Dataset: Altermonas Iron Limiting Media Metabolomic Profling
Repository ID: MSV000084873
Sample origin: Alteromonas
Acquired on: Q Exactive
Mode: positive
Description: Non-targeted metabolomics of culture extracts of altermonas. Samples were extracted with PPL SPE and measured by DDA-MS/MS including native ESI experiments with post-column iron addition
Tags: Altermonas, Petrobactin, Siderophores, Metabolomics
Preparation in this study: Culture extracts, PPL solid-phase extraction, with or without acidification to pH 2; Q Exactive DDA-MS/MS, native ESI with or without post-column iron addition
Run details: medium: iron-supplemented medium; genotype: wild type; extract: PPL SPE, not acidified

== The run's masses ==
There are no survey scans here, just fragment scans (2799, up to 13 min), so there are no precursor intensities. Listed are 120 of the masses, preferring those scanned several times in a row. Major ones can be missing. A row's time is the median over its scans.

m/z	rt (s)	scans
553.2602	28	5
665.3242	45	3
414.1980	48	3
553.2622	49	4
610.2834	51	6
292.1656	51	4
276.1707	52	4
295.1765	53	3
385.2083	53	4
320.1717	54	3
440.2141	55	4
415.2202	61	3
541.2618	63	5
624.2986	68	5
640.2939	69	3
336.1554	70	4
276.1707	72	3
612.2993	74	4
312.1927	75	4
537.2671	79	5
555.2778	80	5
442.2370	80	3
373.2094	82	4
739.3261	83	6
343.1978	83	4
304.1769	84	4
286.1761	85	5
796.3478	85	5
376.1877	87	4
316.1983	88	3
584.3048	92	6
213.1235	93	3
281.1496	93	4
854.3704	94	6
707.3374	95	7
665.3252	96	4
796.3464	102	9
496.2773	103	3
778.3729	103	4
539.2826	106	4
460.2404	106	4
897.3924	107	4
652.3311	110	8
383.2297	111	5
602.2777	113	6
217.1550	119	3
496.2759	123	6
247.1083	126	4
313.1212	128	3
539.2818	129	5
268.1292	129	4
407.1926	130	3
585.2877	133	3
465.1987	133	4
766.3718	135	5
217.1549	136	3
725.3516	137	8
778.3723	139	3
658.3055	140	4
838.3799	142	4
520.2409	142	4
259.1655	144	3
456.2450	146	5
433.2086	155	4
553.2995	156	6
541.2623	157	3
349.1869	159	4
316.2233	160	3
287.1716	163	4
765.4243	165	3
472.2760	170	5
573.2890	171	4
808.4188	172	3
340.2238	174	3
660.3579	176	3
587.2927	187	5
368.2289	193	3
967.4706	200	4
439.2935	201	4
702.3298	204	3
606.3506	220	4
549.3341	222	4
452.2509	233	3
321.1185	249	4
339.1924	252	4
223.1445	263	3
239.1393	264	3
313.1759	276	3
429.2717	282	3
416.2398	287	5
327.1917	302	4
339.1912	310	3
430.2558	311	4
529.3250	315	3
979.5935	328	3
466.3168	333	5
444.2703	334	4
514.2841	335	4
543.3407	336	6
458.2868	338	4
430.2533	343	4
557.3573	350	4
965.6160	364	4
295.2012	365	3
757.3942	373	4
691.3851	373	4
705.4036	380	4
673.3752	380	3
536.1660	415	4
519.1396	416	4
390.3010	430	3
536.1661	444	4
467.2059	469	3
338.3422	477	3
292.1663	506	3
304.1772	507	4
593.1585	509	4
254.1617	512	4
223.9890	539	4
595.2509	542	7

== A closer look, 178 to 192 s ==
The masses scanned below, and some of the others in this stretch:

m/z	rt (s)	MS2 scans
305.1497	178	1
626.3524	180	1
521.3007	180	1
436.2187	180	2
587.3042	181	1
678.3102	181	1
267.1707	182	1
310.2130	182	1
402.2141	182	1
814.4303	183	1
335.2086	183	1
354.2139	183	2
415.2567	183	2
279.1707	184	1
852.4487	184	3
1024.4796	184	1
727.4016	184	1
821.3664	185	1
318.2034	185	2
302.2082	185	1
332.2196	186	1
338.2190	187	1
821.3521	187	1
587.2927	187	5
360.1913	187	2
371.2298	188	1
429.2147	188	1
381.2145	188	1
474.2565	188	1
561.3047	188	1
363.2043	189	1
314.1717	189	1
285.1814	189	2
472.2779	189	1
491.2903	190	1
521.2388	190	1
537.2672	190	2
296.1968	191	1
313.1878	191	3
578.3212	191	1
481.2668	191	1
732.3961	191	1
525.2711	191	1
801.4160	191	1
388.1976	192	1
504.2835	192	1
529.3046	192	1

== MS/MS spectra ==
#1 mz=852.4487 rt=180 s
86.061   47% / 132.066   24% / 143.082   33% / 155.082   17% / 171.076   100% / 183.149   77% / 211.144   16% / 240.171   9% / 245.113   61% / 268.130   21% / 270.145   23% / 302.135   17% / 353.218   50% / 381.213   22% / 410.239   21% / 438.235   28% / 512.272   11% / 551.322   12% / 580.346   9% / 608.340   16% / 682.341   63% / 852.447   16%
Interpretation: Ion C38H62N9O13+, likely [M+H]+ of C38H61N9O13; structure open. Estimated probability 0.78.
Peaks:
  86.061 = C4H8NO+
  132.066 = C5H10NO3+
  143.082 = C6H11N2O2+
  155.082 = C7H11N2O2+
  171.076 = C7H11N2O3+
  183.149 = C10H19N2O+
  211.144 = C11H19N2O2+
  240.171 = C12H22N3O2+
  245.113 = C10H17N2O5+
  270.145 = C12H20N3O4+
  852.447 = precursor

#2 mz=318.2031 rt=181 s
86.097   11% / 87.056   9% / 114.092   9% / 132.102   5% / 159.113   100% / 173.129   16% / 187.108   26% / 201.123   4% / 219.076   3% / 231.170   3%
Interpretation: Ion C14H28N3O5+, likely [M+H]+ of C14H27N3O5; structure open. Estimated probability 0.98. Likely class: Carboxylic acids and derivatives.
Candidates for C14H27N3O5 [M+H]+, with the chance of each:
  Ser-Val-Leu, CC(C)CC(NC(=O)C(NC(=O)C(N)CO)C(C)C)C(=O)O: 25%
  Ser-Val-Ile, CCC(C)C(NC(=O)C(NC(=O)C(N)CO)C(C)C)C(=O)O: 12%
  none of these: 63%
Peaks:
  86.097 = C5H12N+
  87.056 = C3H7N2O+
  114.092 = C6H12NO+
  132.102 = C6H14NO2+
  159.113 = C7H15N2O2+
  173.129 = C8H17N2O2+
  187.108 = C8H15N2O3+

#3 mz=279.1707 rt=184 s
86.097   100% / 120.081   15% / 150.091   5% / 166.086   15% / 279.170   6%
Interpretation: [M+H]+ of C15H22N2O3; probably H-Leu-Phe-OH, CC(C)CC(N)C(=O)NC(Cc1ccccc1)C(=O)O or a near isomer. Estimated probability 0.75.
Candidates for C15H22N2O3 [M+H]+, with the chance of each:
  H-Leu-Phe-OH, CC(C)CC(N)C(=O)NC(Cc1ccccc1)C(=O)O: 13%
  H-Ile-Phe, CCC(C)C(N)C(=O)NC(Cc1ccccc1)C(=O)O: 6%
  none of these: 81%
Peaks:
  86.097 = C5H12N+
  120.081 = C8H10N+
  150.091 = C9H12NO+
  166.086 = C9H12NO2+
  279.170 = precursor

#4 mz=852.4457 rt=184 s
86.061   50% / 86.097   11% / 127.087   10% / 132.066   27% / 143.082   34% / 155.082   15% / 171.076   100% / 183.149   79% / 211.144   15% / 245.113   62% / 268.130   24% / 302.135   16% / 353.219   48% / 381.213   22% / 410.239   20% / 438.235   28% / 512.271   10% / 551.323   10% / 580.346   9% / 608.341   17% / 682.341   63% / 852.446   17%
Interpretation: Ion C38H62N9O13+, likely [M+H]+ of C38H61N9O13; structure open. Estimated probability 0.79.
Peaks:
  86.061 = C4H8NO+
  86.097 = C5H12N+
  127.087 = C6H11N2O+
  132.066 = C5H10NO3+
  143.082 = C6H11N2O2+
  155.082 = C7H11N2O2+
  171.076 = C7H11N2O3+
  183.149 = C10H19N2O+
  211.144 = C11H19N2O2+
  245.113 = C10H17N2O5+
  852.446 = precursor

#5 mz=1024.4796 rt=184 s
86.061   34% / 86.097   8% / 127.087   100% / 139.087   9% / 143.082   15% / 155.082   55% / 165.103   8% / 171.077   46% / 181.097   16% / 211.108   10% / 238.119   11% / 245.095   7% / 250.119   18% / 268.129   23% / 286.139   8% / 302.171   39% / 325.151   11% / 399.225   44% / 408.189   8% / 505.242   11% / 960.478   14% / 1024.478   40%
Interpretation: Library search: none. No confident formula. By mass alone: 171.077 C7H11N2O3+, 143.082 C6H11N2O2+, 127.087 C6H11N2O+, 86.097 C5H12N+, 86.061 C4H8NO+.

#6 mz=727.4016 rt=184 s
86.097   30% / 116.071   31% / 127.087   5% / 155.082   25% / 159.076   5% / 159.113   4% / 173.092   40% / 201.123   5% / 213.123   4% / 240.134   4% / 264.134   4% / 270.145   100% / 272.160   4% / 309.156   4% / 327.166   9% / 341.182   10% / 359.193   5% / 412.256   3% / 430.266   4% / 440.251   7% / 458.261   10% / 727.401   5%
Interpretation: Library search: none. No confident formula. By mass alone: 173.092 C7H13N2O3+, 116.071 C5H10NO2+, 86.097 C5H12N+.

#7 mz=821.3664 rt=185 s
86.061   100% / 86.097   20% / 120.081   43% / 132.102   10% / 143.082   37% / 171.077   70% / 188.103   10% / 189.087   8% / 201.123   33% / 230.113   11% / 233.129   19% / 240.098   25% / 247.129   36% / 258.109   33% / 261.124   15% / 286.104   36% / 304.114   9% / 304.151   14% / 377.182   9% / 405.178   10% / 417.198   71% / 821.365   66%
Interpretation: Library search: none. No confident formula. By mass alone: 171.077 C7H11N2O3+, 143.082 C6H11N2O2+, 132.102 C6H14NO2+, 120.081 C8H10N+, 86.097 C5H12N+, 86.061 C4H8NO+.

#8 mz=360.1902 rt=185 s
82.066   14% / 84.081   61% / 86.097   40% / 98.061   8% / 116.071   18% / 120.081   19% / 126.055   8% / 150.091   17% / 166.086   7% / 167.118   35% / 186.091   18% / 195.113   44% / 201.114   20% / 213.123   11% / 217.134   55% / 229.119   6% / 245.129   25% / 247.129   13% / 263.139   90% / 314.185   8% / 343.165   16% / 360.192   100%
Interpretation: Ion C19H26N3O4+, likely [M+H]+ of C19H25N3O4; structure open. Estimated probability 0.86.
Candidates for C19H25N3O4 [M+H]+, with the chance of each:
  Pro-Pro-Phe, O=C(O)C(Cc1ccccc1)NC(=O)C1CCCN1C(=O)C1CCCN1: 21%
  none of these: 79%
Peaks:
  82.066 = C5H8N+
  84.081 = C5H10N+
  86.097 = C5H12N+
  98.061 = C5H8NO+
  116.071 = C5H10NO2+
  120.081 = C8H10N+
  126.055 = C6H8NO2+
  150.091 = C9H12NO+
  166.086 = C9H12NO2+
  167.118 = C9H15N2O+
  186.091 = C12H12NO+
  195.113 = C10H15N2O2+
  201.114 = C13H15NO+•
  213.123 = C10H17N2O3+
  217.134 = C13H17N2O+
  229.119 = C10H17N2O4+
  245.129 = C14H17N2O2+
  263.139 = C14H19N2O3+ (C5H7NO lost)
  314.185 = C18H24N3O2+ (CH2O2 lost)
  343.165 = C19H23N2O4+ (NH3 lost)
  360.192 = precursor

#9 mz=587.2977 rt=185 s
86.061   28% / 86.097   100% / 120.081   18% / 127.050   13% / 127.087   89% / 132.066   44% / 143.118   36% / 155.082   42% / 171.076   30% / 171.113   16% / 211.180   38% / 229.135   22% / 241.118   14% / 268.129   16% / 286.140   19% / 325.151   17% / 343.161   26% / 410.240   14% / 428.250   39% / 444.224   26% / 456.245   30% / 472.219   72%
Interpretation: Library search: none. Tentative formulas, best first: C31H43N2O9+ 0.10. By mass alone: 171.076 C7H11N2O3+, 132.066 C5H10NO3+, 127.087 C6H11N2O+, 127.050 C5H7N2O2+, 120.081 C8H10N+, 86.097 C5H12N+, 86.061 C4H8NO+.

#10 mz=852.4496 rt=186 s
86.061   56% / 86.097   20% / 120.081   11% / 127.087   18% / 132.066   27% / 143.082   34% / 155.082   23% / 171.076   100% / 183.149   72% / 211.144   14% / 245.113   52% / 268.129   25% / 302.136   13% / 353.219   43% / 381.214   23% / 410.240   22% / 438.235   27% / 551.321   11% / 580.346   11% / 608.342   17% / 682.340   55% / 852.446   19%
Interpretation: Ion C38H62N9O13+, likely [M+H]+ of C38H61N9O13; structure open. Estimated probability 0.78.
Peaks:
  86.061 = C4H8NO+
  86.097 = C5H12N+
  120.081 = C8H10N+
  127.087 = C6H11N2O+
  132.066 = C5H10NO3+
  143.082 = C6H11N2O2+
  155.082 = C7H11N2O2+
  171.076 = C7H11N2O3+
  183.149 = C10H19N2O+
  211.144 = C11H19N2O2+
  852.446 = precursor

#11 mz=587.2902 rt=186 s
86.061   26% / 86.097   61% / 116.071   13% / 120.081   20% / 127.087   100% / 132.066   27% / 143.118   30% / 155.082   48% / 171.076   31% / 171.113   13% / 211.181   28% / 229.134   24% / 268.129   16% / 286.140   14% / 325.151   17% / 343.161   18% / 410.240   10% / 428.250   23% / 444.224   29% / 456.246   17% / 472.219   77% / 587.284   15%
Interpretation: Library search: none. No confident formula. By mass alone: 171.076 C7H11N2O3+, 132.066 C5H10NO3+, 127.087 C6H11N2O+, 120.081 C8H10N+, 116.071 C5H10NO2+, 86.097 C5H12N+, 86.061 C4H8NO+.

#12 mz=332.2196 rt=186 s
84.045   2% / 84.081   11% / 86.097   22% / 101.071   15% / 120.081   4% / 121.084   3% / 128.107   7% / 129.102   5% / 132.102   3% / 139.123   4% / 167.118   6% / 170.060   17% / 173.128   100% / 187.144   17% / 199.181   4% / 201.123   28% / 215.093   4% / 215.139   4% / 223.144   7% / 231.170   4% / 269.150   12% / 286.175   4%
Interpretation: Ion C15H30N3O5+, likely [M+H]+ of C15H29N3O5; structure open. Estimated probability 0.96.
Candidates for C15H29N3O5 [M+H]+, with the chance of each:
  Thr-Val-Ile, CCC(C)C(NC(=O)C(NC(=O)C(N)C(C)O)C(C)C)C(=O)O: 13%
  Thr-Val-Leu, CC(C)CC(NC(=O)C(NC(=O)C(N)C(C)O)C(C)C)C(=O)O: 11%
  none of these: 76%
Peaks:
  84.081 = C5H10N+
  86.097 = C5H12N+
  101.071 = C4H9N2O+
  128.107 = C7H14NO+
  129.102 = C6H13N2O+
  167.118 = C9H15N2O+
  170.060 = C11H8NO+
  173.128 = C8H17N2O2+
  187.144 = C9H19N2O2+
  201.123 = C9H17N2O3+
  215.093 = C10H15O5+
  215.139 = C10H19N2O3+
  223.144 = C12H19N2O2+
  231.170 = C11H23N2O3+
  269.150 = C13H21N2O4+

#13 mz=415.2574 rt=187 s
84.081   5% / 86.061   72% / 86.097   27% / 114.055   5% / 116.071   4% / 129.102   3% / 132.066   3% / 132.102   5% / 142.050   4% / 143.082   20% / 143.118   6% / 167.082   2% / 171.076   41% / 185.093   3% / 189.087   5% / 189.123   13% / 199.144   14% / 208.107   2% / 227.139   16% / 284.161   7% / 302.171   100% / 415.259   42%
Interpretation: Ion C19H35N4O6+, likely [M+H]+ of C19H34N4O6; structure open. Estimated probability 0.99.
Peaks:
  84.081 = C5H10N+
  86.061 = C4H8NO+
  86.097 = C5H12N+
  114.055 = C5H8NO2+
  116.071 = C5H10NO2+
  132.102 = C6H14NO2+
  143.082 = C6H11N2O2+
  143.118 = C7H15N2O+
  171.076 = C7H11N2O3+
  189.087 = C7H13N2O4+
  189.123 = C8H17N2O3+
  199.144 = C10H19N2O2+
  227.139 = C11H19N2O3+
  284.161 = C13H22N3O4+
  302.171 = C13H24N3O5+
  415.259 = precursor

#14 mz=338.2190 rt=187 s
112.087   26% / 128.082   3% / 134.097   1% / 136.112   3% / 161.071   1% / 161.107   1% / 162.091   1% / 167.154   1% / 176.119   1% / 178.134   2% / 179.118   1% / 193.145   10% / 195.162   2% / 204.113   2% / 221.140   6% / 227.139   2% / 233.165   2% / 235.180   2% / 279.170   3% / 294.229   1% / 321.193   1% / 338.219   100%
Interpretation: Ion C16H28N5O3+, likely [M+H]+ of C16H27N5O3; structure open. Estimated probability 0.81.
Candidates for C16H27N5O3 [M+H]+, with the chance of each:
  CC(C)C(NC(=O)C1CCCC(C2=CCN(C(=N)N)C2)N1)C(=O)O (in silico): 10%
  none of these: 90%
Peaks:
  112.087 = C5H10N3+
  128.082 = C5H10N3O+
  134.097 = C9H12N+
  136.112 = C9H14N+
  161.071 = C9H9N2O+
  161.107 = C10H13N2+
  162.091 = C10H12NO+
  167.154 = C10H19N2+
  176.119 = C10H14N3+
  178.134 = C10H16N3+
  179.118 = C10H15N2O+
  193.145 = C10H17N4+
  204.113 = C11H14N3O+
  227.139 = C11H19N2O3+
  233.165 = C14H21N2O+
  235.180 = C14H23N2O+
  279.170 = C15H23N2O3+ (CH5N3 lost)
  294.229 = C15H28N5O+ (CO2 lost)
  321.193 = C16H25N4O3+ (NH3 lost)
  338.219 = precursor

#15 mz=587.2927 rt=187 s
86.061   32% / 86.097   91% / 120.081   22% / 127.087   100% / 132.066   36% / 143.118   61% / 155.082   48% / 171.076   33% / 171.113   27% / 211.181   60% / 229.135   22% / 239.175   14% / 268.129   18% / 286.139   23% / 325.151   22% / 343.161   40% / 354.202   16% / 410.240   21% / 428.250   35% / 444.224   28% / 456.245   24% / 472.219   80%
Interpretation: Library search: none. No confident formula. By mass alone: 171.076 C7H11N2O3+, 132.066 C5H10NO3+, 120.081 C8H10N+, 86.097 C5H12N+, 86.061 C4H8NO+.

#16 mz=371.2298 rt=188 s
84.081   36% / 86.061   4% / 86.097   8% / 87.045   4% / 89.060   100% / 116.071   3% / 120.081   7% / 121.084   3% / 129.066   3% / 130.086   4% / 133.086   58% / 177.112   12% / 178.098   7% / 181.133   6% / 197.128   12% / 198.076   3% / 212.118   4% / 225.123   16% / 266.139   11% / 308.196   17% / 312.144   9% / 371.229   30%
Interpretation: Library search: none. Tentative formulas, best first: C17H31N4O5+ 0.35. By mass alone: 120.081 C8H10N+, 89.060 C4H9O2+, 86.097 C5H12N+, 84.081 C5H10N+.

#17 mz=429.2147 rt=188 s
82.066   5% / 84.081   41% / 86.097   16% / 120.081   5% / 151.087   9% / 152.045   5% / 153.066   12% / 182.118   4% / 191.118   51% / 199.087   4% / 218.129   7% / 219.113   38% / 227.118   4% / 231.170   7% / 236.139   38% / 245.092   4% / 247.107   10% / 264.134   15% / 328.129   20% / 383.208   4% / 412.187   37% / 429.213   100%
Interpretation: Best ion formula, uncertain: C22H29N4O5+. Estimated probability 0.78.
Peaks:
  82.066 = C5H8N+
  84.081 = C5H10N+
  86.097 = C5H12N+
  120.081 = C8H10N+
  151.087 = C8H11N2O+
  152.045 = C6H6N3O2+
  153.066 = C7H9N2O2+
  182.118 = C10H16NO2+
  191.118 = C11H15N2O+
  199.087 = C12H11N2O+
  218.129 = C12H16N3O+
  219.113 = C12H15N2O2+
  227.118 = C14H15N2O+
  231.170 = C11H23N2O3+
  236.139 = C12H18N3O2+
  245.092 = C13H13N2O3+
  247.107 = C13H15N2O3+
  264.134 = C13H18N3O3+
  328.129 = C17H18N3O4+
  383.208 = C21H27N4O3+ (CH2O2 lost)
  412.187 = C22H26N3O5+ (NH3 lost)
  429.213 = precursor

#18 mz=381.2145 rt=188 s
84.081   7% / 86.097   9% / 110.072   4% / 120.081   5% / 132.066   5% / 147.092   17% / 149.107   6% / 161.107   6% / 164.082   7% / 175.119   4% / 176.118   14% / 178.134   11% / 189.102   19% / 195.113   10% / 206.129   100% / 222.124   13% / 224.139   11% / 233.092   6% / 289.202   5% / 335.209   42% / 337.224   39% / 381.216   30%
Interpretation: Ion C18H29N4O5+, likely [M+H]+ of C18H28N4O5; structure open. Estimated probability 0.95. Likely class: Carboxylic acids and derivatives.
Peaks:
  84.081 = C5H10N+
  86.097 = C5H12N+
  110.072 = C5H8N3+
  120.081 = C8H10N+
  132.066 = C5H10NO3+
  147.092 = C9H11N2+
  149.107 = C9H13N2+
  161.107 = C10H13N2+
  164.082 = C8H10N3O+
  175.119 = C6H15N4O2+
  176.118 = C10H14N3+
  178.134 = C10H16N3+
  189.102 = C11H13N2O+
  195.113 = C10H15N2O2+
  206.129 = C11H16N3O+
  222.124 = C11H16N3O2+
  224.139 = C11H18N3O2+
  233.092 = C12H13N2O3+
  335.209 = C17H27N4O3+ (CH2O2 lost)
  337.224 = C17H29N4O3+ (CO2 lost)
  381.216 = precursor

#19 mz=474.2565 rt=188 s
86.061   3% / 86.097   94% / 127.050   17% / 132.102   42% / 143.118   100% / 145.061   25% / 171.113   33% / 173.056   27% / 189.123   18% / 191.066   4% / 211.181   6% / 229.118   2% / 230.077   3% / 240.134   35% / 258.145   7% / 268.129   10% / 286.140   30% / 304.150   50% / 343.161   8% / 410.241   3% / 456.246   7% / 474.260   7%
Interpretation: Ion C20H36N5O8+, likely [M+H]+ of C20H35N5O8; structure open. Estimated probability 0.99.
Peaks:
  86.097 = C5H12N+
  127.050 = C5H7N2O2+
  132.102 = C6H14NO2+
  143.118 = C7H15N2O+
  145.061 = C5H9N2O3+
  171.113 = C8H15N2O2+
  173.056 = C6H9N2O4+
  189.123 = C8H17N2O3+
  211.181 = C12H23N2O+
  240.134 = C11H18N3O3+
  258.145 = C11H20N3O4+
  268.129 = C12H18N3O4+
  286.140 = C12H20N3O5+
  304.150 = C12H22N3O6+
  343.161 = C14H23N4O6+
  456.246 = C20H34N5O7+ (H2O lost)
  474.260 = precursor

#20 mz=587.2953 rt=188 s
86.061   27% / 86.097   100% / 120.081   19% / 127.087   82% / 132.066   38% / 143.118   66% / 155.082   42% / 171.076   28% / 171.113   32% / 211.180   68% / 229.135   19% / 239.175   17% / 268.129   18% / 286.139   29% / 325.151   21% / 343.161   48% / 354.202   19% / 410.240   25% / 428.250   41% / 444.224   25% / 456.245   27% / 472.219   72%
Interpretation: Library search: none. No confident formula. By mass alone: 171.076 C7H11N2O3+, 132.066 C5H10NO3+, 120.081 C8H10N+, 86.097 C5H12N+, 86.061 C4H8NO+.

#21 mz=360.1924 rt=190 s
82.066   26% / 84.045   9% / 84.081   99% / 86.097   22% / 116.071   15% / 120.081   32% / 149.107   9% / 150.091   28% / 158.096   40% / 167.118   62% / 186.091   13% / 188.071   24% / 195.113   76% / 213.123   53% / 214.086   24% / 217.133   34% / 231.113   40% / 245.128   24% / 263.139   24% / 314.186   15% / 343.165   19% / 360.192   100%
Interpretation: Ion C19H26N3O4+, likely [M+H]+ of C19H25N3O4; structure open. Estimated probability 0.86.
Candidates for C19H25N3O4 [M+H]+, with the chance of each:
  Pro-Pro-Phe, O=C(O)C(Cc1ccccc1)NC(=O)C1CCCN1C(=O)C1CCCN1: 21%
  none of these: 79%
Peaks:
  82.066 = C5H8N+
  84.045 = C4H6NO+
  84.081 = C5H10N+
  86.097 = C5H12N+
  116.071 = C5H10NO2+
  120.081 = C8H10N+
  149.107 = C9H13N2+
  150.091 = C9H12NO+
  158.096 = C11H12N+
  167.118 = C9H15N2O+
  186.091 = C12H12NO+
  188.071 = C11H10NO2+
  195.113 = C10H15N2O2+
  213.123 = C10H17N2O3+
  214.086 = C13H12NO2+
  217.133 = C13H17N2O+
  231.113 = C13H15N2O2+
  245.128 = C14H17N2O2+
  263.139 = C14H19N2O3+ (C5H7NO lost)
  314.186 = C18H24N3O2+ (CH2O2 lost)
  343.165 = C19H23N2O4+ (NH3 lost)
  360.192 = precursor

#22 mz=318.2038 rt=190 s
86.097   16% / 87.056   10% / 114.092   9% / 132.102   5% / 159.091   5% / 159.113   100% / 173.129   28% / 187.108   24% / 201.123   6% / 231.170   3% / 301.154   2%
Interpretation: Ion C14H28N3O5+, likely [M+H]+ of C14H27N3O5; structure open. Estimated probability 0.98. Likely class: Carboxylic acids and derivatives.
Candidates for C14H27N3O5 [M+H]+, with the chance of each:
  Ser-Val-Leu, CC(C)CC(NC(=O)C(NC(=O)C(N)CO)C(C)C)C(=O)O: 25%
  Ser-Val-Ile, CCC(C)C(NC(=O)C(NC(=O)C(N)CO)C(C)C)C(=O)O: 12%
  none of these: 63%
Peaks:
  86.097 = C5H12N+
  87.056 = C3H7N2O+
  114.092 = C6H12NO+
  132.102 = C6H14NO2+
  159.091 = C10H11N2+
  159.113 = C7H15N2O2+
  173.129 = C8H17N2O2+
  187.108 = C8H15N2O3+
  201.123 = C9H17N2O3+

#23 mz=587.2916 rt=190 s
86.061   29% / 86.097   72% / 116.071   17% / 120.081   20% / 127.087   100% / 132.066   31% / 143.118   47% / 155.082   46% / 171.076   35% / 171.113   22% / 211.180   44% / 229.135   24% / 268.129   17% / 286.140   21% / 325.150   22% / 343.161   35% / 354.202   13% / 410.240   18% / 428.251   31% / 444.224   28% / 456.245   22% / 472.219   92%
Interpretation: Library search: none. No confident formula. By mass alone: 171.076 C7H11N2O3+, 132.066 C5H10NO3+, 127.087 C6H11N2O+, 120.081 C8H10N+, 116.071 C5H10NO2+, 86.097 C5H12N+, 86.061 C4H8NO+.

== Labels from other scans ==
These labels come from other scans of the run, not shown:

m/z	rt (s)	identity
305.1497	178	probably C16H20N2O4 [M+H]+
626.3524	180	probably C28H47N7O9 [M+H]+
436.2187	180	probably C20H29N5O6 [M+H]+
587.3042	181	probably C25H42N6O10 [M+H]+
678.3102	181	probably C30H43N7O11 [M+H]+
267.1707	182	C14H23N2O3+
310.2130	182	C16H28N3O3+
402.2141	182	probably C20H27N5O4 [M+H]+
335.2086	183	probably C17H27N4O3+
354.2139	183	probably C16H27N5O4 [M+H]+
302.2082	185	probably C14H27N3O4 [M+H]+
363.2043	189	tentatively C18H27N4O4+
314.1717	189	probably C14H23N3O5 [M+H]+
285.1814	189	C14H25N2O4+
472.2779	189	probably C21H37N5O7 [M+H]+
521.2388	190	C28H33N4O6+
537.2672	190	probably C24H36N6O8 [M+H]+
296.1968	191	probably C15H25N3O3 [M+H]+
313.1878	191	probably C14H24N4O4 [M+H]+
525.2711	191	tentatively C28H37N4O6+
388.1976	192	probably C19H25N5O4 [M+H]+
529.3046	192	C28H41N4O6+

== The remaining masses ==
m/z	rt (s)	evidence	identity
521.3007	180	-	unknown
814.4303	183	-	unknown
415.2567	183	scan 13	probably C19H34N4O6 [M+H]+
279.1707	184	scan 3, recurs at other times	likely H-Leu-Phe-OH or an isomer, C15H22N2O3 [M+H]+ (perhaps background, or a peak's tail)
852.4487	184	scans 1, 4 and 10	probably C38H61N9O13 [M+H]+
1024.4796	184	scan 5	unknown
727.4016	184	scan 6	unknown
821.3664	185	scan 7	unknown
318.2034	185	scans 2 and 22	probably C14H27N3O5 [M+H]+
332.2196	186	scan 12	probably C15H29N3O5 [M+H]+
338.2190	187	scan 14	probably C16H27N5O3 [M+H]+
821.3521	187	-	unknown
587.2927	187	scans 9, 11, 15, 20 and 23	unknown
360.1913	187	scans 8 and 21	probably C19H25N3O4 [M+H]+
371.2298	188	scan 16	unknown
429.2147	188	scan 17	tentatively C22H29N4O5+
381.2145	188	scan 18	probably C18H28N4O5 [M+H]+
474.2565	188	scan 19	probably C20H35N5O8 [M+H]+
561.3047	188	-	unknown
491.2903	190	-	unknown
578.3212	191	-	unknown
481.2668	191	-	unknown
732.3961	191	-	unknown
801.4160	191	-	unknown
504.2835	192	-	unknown